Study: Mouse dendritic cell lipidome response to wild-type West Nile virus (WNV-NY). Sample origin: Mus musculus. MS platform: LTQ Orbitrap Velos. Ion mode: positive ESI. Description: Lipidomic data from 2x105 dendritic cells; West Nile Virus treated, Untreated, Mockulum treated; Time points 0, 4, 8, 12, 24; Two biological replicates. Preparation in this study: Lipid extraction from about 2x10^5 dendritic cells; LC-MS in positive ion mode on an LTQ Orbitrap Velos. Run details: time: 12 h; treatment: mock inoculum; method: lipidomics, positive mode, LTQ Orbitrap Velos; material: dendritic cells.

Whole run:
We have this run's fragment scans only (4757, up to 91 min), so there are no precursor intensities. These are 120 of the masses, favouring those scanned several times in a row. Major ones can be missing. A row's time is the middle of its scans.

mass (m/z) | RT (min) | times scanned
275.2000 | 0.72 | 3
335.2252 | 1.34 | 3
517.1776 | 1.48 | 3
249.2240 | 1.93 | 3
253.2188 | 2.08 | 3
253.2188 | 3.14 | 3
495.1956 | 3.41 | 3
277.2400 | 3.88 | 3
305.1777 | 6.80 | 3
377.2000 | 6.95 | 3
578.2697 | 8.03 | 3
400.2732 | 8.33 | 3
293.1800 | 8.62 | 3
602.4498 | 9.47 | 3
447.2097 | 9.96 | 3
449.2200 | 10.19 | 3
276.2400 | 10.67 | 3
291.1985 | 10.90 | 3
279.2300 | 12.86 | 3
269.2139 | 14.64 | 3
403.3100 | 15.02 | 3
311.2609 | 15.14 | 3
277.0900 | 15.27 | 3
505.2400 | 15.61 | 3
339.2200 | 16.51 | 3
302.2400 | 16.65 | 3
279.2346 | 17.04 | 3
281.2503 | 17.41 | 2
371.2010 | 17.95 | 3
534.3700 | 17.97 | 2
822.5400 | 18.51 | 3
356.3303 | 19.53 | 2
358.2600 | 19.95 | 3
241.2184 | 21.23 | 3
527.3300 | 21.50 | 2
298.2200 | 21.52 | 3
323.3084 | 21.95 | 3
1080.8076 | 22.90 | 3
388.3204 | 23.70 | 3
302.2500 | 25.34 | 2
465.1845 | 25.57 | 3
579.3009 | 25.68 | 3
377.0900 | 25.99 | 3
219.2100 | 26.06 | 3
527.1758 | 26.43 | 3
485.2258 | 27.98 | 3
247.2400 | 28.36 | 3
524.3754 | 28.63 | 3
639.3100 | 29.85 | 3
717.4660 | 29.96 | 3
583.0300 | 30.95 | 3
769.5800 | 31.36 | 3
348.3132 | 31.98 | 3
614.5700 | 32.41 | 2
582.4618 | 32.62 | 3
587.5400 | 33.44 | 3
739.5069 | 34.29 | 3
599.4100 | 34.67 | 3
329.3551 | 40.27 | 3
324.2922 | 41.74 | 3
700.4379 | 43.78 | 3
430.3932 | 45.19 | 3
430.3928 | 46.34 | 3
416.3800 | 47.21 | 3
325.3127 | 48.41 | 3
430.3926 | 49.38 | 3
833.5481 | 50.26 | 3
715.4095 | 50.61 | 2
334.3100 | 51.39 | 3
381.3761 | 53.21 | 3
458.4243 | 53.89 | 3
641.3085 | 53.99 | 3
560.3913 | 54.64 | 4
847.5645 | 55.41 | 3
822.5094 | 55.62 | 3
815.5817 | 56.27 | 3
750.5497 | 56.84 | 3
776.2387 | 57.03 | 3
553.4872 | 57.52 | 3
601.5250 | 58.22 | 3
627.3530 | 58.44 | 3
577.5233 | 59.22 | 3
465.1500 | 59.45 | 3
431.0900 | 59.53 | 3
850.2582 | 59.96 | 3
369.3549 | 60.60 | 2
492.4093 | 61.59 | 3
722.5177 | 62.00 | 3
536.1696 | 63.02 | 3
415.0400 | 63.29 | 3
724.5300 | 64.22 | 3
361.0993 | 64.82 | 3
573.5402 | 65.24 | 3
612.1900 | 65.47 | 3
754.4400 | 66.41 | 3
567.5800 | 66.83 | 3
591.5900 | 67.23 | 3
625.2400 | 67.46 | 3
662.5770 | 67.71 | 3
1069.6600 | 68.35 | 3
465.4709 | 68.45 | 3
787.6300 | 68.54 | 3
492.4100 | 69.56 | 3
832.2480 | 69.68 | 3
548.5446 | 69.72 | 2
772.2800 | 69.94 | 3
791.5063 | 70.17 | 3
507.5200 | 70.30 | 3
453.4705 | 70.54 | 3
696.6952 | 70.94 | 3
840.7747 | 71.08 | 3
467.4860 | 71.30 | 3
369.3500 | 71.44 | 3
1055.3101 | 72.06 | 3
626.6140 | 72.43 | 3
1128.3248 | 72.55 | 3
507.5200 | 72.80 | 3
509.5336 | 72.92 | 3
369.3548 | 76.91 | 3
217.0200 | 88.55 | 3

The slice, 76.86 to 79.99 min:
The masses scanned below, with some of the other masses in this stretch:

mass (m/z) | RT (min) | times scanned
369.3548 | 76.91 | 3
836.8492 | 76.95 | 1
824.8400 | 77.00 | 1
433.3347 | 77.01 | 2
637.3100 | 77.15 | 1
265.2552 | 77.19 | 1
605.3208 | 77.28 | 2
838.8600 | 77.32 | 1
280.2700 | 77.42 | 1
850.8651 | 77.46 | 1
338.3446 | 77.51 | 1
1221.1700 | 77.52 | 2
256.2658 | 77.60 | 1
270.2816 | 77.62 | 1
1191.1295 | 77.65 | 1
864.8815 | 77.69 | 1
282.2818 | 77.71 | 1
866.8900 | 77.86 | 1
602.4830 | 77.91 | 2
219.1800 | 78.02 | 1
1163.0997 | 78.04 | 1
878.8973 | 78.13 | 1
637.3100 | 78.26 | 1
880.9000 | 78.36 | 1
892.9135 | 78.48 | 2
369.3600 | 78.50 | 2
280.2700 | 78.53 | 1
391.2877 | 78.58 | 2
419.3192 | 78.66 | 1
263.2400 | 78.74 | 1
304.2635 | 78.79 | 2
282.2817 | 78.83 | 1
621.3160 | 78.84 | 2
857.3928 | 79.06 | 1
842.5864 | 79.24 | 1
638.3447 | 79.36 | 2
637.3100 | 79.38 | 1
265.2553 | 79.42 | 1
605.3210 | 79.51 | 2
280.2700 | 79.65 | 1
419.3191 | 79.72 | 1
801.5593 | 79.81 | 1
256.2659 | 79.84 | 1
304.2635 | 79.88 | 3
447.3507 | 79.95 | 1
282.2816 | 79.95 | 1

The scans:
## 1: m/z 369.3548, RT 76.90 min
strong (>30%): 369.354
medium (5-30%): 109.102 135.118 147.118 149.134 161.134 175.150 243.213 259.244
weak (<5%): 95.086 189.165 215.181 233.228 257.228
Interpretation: The ion is C27H45+. (p = 1.00).
Annotated peaks: 369.354 C27H45+ precursor; 259.244 C19H31+ (loss of C8H14); 257.228 C19H29+ (loss of C8H16); 243.213 C18H27+ (loss of C9H18); 233.228 C17H29+ (loss of C10H16); 215.181 C16H23+ (loss of C11H22); 189.165 C14H21+ (loss of C13H24); 175.150 C13H19+ (loss of C14H26); 161.134 C12H17+; 149.134 C11H17+; 147.118 C11H15+; 135.118 C10H15+; 109.102 C8H13+; 95.086 C7H11+

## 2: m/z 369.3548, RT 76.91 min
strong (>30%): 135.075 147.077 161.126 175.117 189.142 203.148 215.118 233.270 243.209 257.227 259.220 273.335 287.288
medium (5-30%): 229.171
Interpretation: The ion is C27H45+. A better scan would help confirm this. Some main peaks are unassigned, so the spectrum may be mixed.

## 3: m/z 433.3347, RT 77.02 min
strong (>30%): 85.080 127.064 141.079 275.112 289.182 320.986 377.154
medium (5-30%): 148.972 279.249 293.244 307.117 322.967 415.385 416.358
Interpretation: Tentative composition C27H45O4+. Some main peaks are unassigned, so the spectrum may be mixed.

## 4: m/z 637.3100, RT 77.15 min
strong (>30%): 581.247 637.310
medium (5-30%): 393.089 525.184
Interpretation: Candidate ion formulas, none certain: C33H49O10S+, score 0.56. If right, neutral C33H48O10S, [M+H]+. Assuming C33H49O10S+: fragments: 581.247 C29H41O10S+, 525.184 C25H33O10S+, 393.089 C15H21O10S+. Neutral losses: C4H8 to 581.247.

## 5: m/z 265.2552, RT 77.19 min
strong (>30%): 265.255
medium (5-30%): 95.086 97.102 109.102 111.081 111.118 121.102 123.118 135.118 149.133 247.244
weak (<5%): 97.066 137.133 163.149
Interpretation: The ion is C18H33O+. (p = 1.00). Class: Fatty Acyls.
Annotated peaks: 265.255 C18H33O+ precursor; 247.244 C18H31+ (loss of H2O); 163.149 C12H19+ (loss of C6H14O); 149.133 C11H17+ (loss of C7H16O); 137.133 C10H17+ (loss of C8H16O); 135.118 C10H15+ (loss of C8H18O); 123.118 C9H15+ (loss of C9H18O); 121.102 C9H13+ (loss of C9H20O); 111.118 C8H15+ (loss of C10H18O); 111.081 C7H11O+ (loss of C11H22); 109.102 C8H13+ (loss of C10H20O); 97.102 C7H13+ (loss of C11H20O); 97.066 C6H9O+ (loss of C12H24); 95.086 C7H11+ (loss of C11H22O)

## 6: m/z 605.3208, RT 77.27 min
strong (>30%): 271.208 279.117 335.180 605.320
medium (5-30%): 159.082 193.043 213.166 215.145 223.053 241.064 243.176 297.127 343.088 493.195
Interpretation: Neutral formula C33H50O6P2 ([M+H]+); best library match Bis (2,4-di-tert-butylphenyl) pentaerythritol diphosphite, SMILES c1c(C(C)(C)C)ccc(OP2OCC3(CO2)COP(Oc2ccc(C(C)(C)C)cc2C(C)(C)C)OC3)c1C(C)(C)C.
Annotated peaks: 605.320 C33H51O6P2+ precursor; 335.180 C19H28O3P+; 279.117 C15H20O3P+; 271.208 C19H27O+; 243.176 C17H23O+; 223.053 C11H12O3P+; 215.145 C15H19O+; 213.166 C16H21+; 159.082 C11H11O+

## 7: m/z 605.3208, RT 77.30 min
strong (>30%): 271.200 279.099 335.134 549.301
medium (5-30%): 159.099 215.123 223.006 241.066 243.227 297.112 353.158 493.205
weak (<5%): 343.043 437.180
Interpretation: The ion is C33H51O6P2+. A better scan would help confirm this.

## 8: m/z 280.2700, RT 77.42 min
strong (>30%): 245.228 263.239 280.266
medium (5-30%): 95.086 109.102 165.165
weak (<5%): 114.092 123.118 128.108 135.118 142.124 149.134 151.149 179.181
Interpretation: Unknown.

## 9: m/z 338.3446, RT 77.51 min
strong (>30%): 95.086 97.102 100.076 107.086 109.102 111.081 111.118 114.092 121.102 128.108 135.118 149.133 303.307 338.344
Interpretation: Ion C22H44NO+, likely [M+H]+ of C22H43NO; structure open. (p = 0.95).
Annotated peaks: 338.344 C22H44NO+ precursor; 303.307 C22H39+ (loss of H2O + NH3); 149.133 C11H17+; 135.118 C10H15+; 128.108 C7H14NO+; 121.102 C9H13+; 114.092 C6H12NO+; 111.118 C8H15+; 111.081 C7H11O+; 109.102 C8H13+; 107.086 C8H11+; 100.076 C5H10NO+; 97.102 C7H13+; 95.086 C7H11+

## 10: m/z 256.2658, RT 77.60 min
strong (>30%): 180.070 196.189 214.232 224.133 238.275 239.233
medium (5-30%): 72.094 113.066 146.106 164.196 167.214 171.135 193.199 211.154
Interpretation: Tentative composition C16H34NO+. Some main peaks are unassigned, so the spectrum may be mixed.

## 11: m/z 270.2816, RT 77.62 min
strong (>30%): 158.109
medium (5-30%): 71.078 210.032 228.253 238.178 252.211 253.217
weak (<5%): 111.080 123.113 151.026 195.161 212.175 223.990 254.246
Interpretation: Tentative composition C17H36NO+. Some main peaks are unassigned, so the spectrum may be mixed.

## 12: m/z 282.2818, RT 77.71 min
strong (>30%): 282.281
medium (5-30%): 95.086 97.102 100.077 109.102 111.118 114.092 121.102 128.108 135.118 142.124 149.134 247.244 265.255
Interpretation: A weak lead: FA 18:1 amide, C18H35NO, [M+H]+. (p = 0.53).
Annotated peaks: 282.281 C18H36NO+ precursor; 265.255 C18H33O+ (loss of NH3); 247.244 C18H31+ (loss of H2O + NH3); 149.134 C11H17+; 142.124 C8H16NO+ (loss of C10H20); 135.118 C10H15+; 128.108 C7H14NO+ (loss of C11H22); 121.102 C9H13+; 114.092 C6H12NO+ (loss of C12H24); 111.118 C8H15+ (loss of C10H21NO); 109.102 C8H13+ (loss of C10H23NO); 100.077 C5H10NO+ (loss of C13H26); 97.102 C7H13+ (loss of C11H23NO); 95.086 C7H11+ (loss of C11H25NO)

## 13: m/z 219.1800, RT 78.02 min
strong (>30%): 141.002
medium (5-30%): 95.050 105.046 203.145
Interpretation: Unknown.

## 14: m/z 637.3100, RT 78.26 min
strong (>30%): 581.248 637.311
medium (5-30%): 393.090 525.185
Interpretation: Candidate ion formulas, none certain: C33H49O10S+, score 0.56. If right, neutral C33H48O10S, [M+H]+. Assuming C33H49O10S+: assigned ions: 581.248 C29H41O10S+, 525.185 C25H33O10S+, 393.090 C15H21O10S+. Neutral losses: C4H8 to 581.248.

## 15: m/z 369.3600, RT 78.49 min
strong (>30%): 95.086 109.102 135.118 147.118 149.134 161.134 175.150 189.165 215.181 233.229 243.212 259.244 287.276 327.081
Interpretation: Low-mass fragments fit 161.134 C12H17+, 149.134 C11H17+, 147.118 C11H15+, 135.118 C10H15+, 109.102 C8H13+, 95.086 C7H11+.

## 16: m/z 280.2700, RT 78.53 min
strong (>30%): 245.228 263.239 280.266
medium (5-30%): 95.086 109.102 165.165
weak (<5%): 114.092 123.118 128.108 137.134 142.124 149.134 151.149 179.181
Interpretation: No confident match or formula.

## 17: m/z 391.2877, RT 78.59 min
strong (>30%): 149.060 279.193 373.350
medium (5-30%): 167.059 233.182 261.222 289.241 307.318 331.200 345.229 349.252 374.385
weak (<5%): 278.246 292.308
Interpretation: Tentative composition C24H39O4+.

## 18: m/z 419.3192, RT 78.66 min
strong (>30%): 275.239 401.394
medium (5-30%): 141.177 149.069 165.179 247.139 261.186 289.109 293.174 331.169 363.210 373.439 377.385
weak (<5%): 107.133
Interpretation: Tentative composition C26H43O4+.

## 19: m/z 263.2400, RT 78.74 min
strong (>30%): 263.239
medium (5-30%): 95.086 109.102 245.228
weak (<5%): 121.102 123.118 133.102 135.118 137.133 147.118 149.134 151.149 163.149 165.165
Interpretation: Likely the lipid FA 18:2 (C18H32O2, [M+H-H2O]+). (p = 0.71).
Annotated peaks: 263.239 C18H31O+ precursor; 245.228 C18H29+ (loss of H2O); 165.165 C12H21+ (loss of C6H10O); 163.149 C12H19+ (loss of C6H12O); 151.149 C11H19+ (loss of C7H12O); 149.134 C11H17+ (loss of C7H14O); 147.118 C11H15+ (loss of C7H16O); 137.133 C10H17+ (loss of C8H14O); 135.118 C10H15+ (loss of C8H16O); 133.102 C10H13+ (loss of C8H18O); 123.118 C9H15+ (loss of C9H16O); 121.102 C9H13+ (loss of C9H18O); 109.102 C8H13+ (loss of C10H18O); 95.086 C7H11+ (loss of C11H20O)

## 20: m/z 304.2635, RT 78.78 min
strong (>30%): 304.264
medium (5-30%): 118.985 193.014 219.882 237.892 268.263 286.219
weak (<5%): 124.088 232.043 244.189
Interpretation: The ion is C18H35NNaO+. This ion alone may not settle the call.

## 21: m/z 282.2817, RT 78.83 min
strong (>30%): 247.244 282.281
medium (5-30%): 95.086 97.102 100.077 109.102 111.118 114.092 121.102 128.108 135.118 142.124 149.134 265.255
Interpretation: A weak lead: FA 18:1 amide, C18H35NO, [M+H]+. (p = 0.53).
Annotated peaks: 282.281 C18H36NO+ precursor; 265.255 C18H33O+ (loss of NH3); 247.244 C18H31+ (loss of H2O + NH3); 149.134 C11H17+; 142.124 C8H16NO+ (loss of C10H20); 135.118 C10H15+; 128.108 C7H14NO+ (loss of C11H22); 121.102 C9H13+; 114.092 C6H12NO+ (loss of C12H24); 111.118 C8H15+ (loss of C10H21NO); 109.102 C8H13+ (loss of C10H23NO); 100.077 C5H10NO+ (loss of C13H26); 97.102 C7H13+ (loss of C11H23NO); 95.086 C7H11+ (loss of C11H25NO)

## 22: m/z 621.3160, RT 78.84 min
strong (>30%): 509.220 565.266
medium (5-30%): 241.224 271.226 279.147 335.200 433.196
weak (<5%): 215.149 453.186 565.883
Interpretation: The ion is C33H51O7P2+. A better scan would help confirm this.

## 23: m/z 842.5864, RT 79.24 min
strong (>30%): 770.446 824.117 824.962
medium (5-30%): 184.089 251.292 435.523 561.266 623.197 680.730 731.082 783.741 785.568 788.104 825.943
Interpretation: Tentative composition C50H76N5O6+. This ion alone may not settle the call.

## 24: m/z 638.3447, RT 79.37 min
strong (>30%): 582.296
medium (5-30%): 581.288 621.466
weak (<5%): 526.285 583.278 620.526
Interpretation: Candidate ion formulas, none certain: C29H52NO14+, score 0.22.

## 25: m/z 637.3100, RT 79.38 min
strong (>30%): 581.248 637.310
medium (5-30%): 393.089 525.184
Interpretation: Candidate ion formulas, none certain: C33H49O10S+, score 0.15; C29H49O15+, score 0.15. Neutral losses: C4H8 to 581.248.

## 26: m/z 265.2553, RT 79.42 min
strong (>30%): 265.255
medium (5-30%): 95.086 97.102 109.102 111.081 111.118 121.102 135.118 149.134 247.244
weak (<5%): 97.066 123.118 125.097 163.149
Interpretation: The ion is C18H33O+. (p = 1.00).
Annotated peaks: 265.255 C18H33O+ precursor; 247.244 C18H31+ (loss of H2O); 163.149 C12H19+ (loss of C6H14O); 149.134 C11H17+ (loss of C7H16O); 135.118 C10H15+ (loss of C8H18O); 125.097 C8H13O+ (loss of C10H20); 123.118 C9H15+ (loss of C9H18O); 121.102 C9H13+ (loss of C9H20O); 111.118 C8H15+ (loss of C10H18O); 111.081 C7H11O+ (loss of C11H22); 109.102 C8H13+ (loss of C10H20O); 97.102 C7H13+ (loss of C11H20O); 97.066 C6H9O+ (loss of C12H24); 95.086 C7H11+ (loss of C11H22O)

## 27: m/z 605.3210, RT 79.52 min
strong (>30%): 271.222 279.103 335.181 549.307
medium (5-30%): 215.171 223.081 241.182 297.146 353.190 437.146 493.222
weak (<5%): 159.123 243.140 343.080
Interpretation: The ion is C33H51O6P2+. A better scan would help confirm this.

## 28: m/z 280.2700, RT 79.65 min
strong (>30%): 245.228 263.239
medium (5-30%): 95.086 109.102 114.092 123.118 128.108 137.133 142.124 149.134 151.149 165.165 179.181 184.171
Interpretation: No confident match or formula.

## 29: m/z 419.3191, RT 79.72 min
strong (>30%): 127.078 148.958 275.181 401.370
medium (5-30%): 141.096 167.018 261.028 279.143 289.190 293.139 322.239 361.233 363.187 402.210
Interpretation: Tentative composition C26H43O4+. A better scan would help confirm this. Some main peaks are unassigned, so the spectrum may be mixed.

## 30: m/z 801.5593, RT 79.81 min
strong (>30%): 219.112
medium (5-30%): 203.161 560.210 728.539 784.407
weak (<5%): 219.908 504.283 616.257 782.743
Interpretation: Tentatively Irganox 3114, CC(C)(C)c1cc(Cn2c(=O)n(Cc3cc(C(C)(C)C)c(O)c(C(C)(C)C)c3)c(=O)n(Cc3cc(C(C)(C)C)c(O)c(C(C)(C)C)c3)c2=O)cc(C(C)(C)C)c1O (C48H69N3O6, [M+NH4]+). A better scan would help confirm this. (p = 0.60).
Chance of each structure for C48H69N3O6 [M+NH4]+: Irganox 3114, CC(C)(C)c1cc(Cn2c(=O)n(Cc3cc(C(C)(C)C)c(O)c(C(C)(C)C)c3)c(=O)n(Cc3cc(C(C)(C)C)c(O)c(C(C)(C)C)c3)c2=O)cc(C(C)(C)C)c1O (0.60); none of these (0.40)

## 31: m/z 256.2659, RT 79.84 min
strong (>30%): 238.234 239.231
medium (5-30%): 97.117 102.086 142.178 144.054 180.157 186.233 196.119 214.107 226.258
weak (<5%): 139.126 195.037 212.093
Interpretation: Tentative composition C16H34NO+. Some main peaks are unassigned, so the spectrum may be mixed.

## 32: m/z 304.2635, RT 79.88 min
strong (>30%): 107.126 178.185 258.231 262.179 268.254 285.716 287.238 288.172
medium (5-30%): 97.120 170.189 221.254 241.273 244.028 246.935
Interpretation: The ion is C18H35NNaO+. This ion alone may not settle the call. Some main peaks are unassigned, so the spectrum may be mixed.

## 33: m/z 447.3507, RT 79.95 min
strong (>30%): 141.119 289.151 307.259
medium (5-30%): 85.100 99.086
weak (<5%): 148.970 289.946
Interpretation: Tentative composition C28H47O4+. Some main peaks are unassigned, so the spectrum may be mixed.

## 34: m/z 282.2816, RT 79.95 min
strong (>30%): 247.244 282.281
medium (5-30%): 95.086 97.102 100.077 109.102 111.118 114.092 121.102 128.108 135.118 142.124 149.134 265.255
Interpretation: A weak lead: FA 18:1 amide, C18H35NO, [M+H]+. (p = 0.50).
Annotated peaks: 282.281 C18H36NO+ precursor; 265.255 C18H33O+ (loss of NH3); 247.244 C18H31+ (loss of H2O + NH3); 149.134 C11H17+; 142.124 C8H16NO+ (loss of C10H20); 135.118 C10H15+; 128.108 C7H14NO+ (loss of C11H22); 121.102 C9H13+; 114.092 C6H12NO+ (loss of C12H24); 111.118 C8H15+ (loss of C10H21NO); 109.102 C8H13+ (loss of C10H23NO); 100.077 C5H10NO+ (loss of C13H26); 97.102 C7H13+ (loss of C11H23NO); 95.086 C7H11+ (loss of C11H25NO)

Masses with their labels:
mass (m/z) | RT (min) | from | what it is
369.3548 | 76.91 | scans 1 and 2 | C27H45+
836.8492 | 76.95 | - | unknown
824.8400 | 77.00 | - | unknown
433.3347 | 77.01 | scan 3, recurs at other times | tentatively C27H45O4+ (the spectrum may be mixed) (perhaps background, or a peak's tail)
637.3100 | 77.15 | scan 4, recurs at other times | unknown (perhaps background, or a peak's tail)
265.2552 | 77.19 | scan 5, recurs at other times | C18H33O+ (perhaps background, or a peak's tail)
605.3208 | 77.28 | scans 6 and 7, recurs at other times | putatively Bis (2,4-di-tert-butylphenyl) pentaerythritol diphosphite, C33H50O6P2 [M+H]+, usually a lab contaminant (perhaps background, or a peak's tail)
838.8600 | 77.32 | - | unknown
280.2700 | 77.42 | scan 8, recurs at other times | unknown (perhaps background, or a peak's tail)
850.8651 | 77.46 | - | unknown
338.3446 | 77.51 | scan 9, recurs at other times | probably C22H43NO [M+H]+ (perhaps background, or a peak's tail)
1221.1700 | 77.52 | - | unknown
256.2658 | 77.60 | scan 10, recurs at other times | tentatively C16H34NO+ (the spectrum may be mixed) (perhaps background, or a peak's tail)
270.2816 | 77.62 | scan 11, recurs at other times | tentatively C17H36NO+ (the spectrum may be mixed) (perhaps background, or a peak's tail)
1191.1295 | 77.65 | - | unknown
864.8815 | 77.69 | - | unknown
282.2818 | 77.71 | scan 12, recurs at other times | tentatively FA 18:1 amide, C18H35NO [M+H]+, usually a lab contaminant (perhaps background, or a peak's tail)
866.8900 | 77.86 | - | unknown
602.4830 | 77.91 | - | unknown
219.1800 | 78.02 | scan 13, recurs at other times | unknown (perhaps background, or a peak's tail)
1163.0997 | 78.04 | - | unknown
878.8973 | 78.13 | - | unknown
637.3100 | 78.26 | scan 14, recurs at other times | unknown (perhaps background, or a peak's tail)
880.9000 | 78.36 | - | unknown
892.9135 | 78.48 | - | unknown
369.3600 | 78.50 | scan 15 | unknown
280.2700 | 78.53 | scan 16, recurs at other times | unknown (perhaps background, or a peak's tail)
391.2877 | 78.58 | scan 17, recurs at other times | tentatively C24H39O4+ (perhaps background, or a peak's tail)
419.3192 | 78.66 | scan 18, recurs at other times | tentatively C26H43O4+ (perhaps background, or a peak's tail)
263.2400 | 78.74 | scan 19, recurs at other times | likely FA 18:2, C18H32O2 [M+H-H2O]+ (perhaps background, or a peak's tail)
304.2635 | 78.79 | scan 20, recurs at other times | probably C18H35NNaO+ (perhaps background, or a peak's tail)
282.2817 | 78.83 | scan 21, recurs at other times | tentatively FA 18:1 amide, C18H35NO [M+H]+, usually a lab contaminant (perhaps background, or a peak's tail)
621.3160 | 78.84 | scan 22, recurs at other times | probably C33H51O7P2+ (perhaps background, or a peak's tail)
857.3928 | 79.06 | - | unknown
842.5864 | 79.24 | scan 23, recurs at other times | tentatively C50H76N5O6+ (perhaps background, or a peak's tail)
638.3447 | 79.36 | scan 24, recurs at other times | unknown (perhaps background, or a peak's tail)
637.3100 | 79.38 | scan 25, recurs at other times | unknown (perhaps background, or a peak's tail)
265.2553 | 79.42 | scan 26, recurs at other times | C18H33O+ (perhaps background, or a peak's tail)
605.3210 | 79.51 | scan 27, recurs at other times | probably C33H51O6P2+ (perhaps background, or a peak's tail)
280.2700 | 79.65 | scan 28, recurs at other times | unknown (perhaps background, or a peak's tail)
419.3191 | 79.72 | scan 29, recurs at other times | tentatively C26H43O4+ (the spectrum may be mixed) (perhaps background, or a peak's tail)
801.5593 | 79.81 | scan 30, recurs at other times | tentatively Irganox 3114, C48H69N3O6 [M+NH4]+, usually a lab contaminant (perhaps background, or a peak's tail)
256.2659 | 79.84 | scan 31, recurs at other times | tentatively C16H34NO+ (the spectrum may be mixed) (perhaps background, or a peak's tail)
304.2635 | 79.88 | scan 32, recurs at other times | probably C18H35NNaO+ (the spectrum may be mixed) (perhaps background, or a peak's tail)
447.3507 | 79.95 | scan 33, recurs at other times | tentatively C28H47O4+ (the spectrum may be mixed) (perhaps background, or a peak's tail)
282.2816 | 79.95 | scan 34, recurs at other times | tentatively FA 18:1 amide, C18H35NO [M+H]+, usually a lab contaminant (perhaps background, or a peak's tail)